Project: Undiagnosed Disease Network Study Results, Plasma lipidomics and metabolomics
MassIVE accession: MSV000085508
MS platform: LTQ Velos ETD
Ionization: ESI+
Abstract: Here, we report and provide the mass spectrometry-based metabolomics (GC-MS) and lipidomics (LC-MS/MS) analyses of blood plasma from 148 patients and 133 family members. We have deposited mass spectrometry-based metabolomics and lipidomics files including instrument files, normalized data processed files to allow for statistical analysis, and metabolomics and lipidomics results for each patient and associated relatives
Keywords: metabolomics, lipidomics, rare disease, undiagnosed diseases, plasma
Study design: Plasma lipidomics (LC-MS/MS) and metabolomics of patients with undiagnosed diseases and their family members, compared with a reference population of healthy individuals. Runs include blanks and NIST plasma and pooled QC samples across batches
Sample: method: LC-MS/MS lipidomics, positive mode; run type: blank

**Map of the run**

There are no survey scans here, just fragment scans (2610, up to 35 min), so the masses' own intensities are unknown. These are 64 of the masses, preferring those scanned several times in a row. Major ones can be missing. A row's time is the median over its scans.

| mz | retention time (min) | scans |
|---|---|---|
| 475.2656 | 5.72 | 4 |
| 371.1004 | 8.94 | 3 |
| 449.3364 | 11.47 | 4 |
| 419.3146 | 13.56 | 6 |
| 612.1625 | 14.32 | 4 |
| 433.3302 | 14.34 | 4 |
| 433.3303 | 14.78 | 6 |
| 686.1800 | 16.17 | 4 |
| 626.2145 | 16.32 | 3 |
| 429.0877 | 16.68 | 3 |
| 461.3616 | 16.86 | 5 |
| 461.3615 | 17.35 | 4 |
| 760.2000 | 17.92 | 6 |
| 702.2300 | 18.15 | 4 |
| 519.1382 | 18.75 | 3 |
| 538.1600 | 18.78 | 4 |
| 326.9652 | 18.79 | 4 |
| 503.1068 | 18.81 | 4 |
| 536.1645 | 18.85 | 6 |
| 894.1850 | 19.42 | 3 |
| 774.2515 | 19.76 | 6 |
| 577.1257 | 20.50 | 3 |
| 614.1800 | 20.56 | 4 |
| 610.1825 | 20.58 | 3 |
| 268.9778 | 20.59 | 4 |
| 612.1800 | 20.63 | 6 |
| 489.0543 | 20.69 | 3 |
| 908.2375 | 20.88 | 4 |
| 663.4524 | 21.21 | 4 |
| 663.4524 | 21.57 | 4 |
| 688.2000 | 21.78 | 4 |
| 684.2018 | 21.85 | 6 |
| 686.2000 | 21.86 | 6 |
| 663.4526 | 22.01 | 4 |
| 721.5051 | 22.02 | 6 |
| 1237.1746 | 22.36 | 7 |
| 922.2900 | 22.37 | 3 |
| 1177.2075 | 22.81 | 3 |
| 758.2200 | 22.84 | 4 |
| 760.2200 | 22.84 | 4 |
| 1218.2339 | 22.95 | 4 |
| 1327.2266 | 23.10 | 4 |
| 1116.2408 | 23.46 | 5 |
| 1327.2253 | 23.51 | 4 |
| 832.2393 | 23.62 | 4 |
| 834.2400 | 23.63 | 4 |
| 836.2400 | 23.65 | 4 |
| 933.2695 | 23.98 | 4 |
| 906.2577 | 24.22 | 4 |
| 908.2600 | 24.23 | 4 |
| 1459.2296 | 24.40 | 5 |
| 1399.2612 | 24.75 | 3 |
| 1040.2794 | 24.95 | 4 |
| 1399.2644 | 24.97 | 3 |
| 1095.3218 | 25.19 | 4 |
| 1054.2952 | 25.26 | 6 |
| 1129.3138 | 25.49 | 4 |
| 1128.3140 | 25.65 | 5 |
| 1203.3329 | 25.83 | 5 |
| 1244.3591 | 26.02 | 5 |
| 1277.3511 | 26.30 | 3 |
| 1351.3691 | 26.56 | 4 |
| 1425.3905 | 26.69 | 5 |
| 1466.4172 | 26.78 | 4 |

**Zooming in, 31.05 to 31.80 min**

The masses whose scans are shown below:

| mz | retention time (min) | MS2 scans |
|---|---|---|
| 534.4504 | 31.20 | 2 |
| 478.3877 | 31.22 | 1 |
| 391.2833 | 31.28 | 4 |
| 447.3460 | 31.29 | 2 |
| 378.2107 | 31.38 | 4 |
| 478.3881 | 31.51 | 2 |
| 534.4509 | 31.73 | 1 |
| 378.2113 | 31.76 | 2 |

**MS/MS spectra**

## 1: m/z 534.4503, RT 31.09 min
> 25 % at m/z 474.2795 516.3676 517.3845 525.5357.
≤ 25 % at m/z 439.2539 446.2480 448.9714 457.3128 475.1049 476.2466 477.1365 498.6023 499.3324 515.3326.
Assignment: Tentative composition C33H60NO4+. A better scan would help confirm this. Some main peaks are unassigned, so the spectrum may be mixed.

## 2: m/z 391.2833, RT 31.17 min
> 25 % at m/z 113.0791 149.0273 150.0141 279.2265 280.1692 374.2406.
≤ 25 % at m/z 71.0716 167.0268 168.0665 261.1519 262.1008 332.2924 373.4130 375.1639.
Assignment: Tentative composition C24H39O4+. Some main peaks are unassigned, so the spectrum may be mixed.

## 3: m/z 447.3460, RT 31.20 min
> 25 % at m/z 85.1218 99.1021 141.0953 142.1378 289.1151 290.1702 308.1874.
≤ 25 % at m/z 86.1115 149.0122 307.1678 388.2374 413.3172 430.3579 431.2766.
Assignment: Tentative composition C28H47O4+. A better scan would help confirm this. Some main peaks are unassigned, so the spectrum may be mixed.

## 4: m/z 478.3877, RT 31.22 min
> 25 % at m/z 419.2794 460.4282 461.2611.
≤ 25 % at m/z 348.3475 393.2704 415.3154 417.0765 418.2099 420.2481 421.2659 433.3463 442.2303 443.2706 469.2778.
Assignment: Tentative composition C29H52NO4+. A better scan would help confirm this. Some main peaks are unassigned, so the spectrum may be mixed.

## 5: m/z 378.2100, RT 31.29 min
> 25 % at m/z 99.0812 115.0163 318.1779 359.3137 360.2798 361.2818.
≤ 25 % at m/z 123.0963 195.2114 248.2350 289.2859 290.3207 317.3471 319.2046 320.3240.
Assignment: Fragments with one fitting formula: 99.0812 C6H11O+.

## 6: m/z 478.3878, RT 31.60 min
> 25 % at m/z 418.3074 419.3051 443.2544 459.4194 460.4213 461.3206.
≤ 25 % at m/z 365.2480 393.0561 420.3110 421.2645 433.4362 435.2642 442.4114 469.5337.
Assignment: Tentative composition C29H52NO4+. A better scan would help confirm this.

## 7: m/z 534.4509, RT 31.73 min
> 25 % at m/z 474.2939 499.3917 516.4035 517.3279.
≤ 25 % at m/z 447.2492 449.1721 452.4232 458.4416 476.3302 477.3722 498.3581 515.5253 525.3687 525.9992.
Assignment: Tentative composition C33H60NO4+. Some main peaks are unassigned, so the spectrum may be mixed.

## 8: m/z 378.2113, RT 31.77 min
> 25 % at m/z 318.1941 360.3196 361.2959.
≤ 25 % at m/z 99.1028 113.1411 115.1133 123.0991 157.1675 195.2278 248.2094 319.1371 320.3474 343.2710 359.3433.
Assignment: Neutral losses: C3H9N to 319.1371.

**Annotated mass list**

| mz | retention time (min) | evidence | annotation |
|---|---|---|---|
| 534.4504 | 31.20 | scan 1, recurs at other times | tentatively C33H60NO4+ (the spectrum may be mixed) (perhaps background, or a peak's tail) |
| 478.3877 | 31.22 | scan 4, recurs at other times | tentatively C29H52NO4+ (the spectrum may be mixed) (perhaps background, or a peak's tail) |
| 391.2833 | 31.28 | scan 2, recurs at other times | tentatively C24H39O4+ (the spectrum may be mixed) (perhaps background, or a peak's tail) |
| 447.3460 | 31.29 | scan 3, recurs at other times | tentatively C28H47O4+ (the spectrum may be mixed) (perhaps background, or a peak's tail) |
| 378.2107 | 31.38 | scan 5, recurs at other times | not assigned (perhaps background, or a peak's tail) |
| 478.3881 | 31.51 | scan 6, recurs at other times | tentatively C29H52NO4+ (perhaps background, or a peak's tail) |
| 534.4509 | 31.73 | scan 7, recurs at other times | tentatively C33H60NO4+ (the spectrum may be mixed) (perhaps background, or a peak's tail) |
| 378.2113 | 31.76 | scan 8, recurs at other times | not assigned (perhaps background, or a peak's tail) |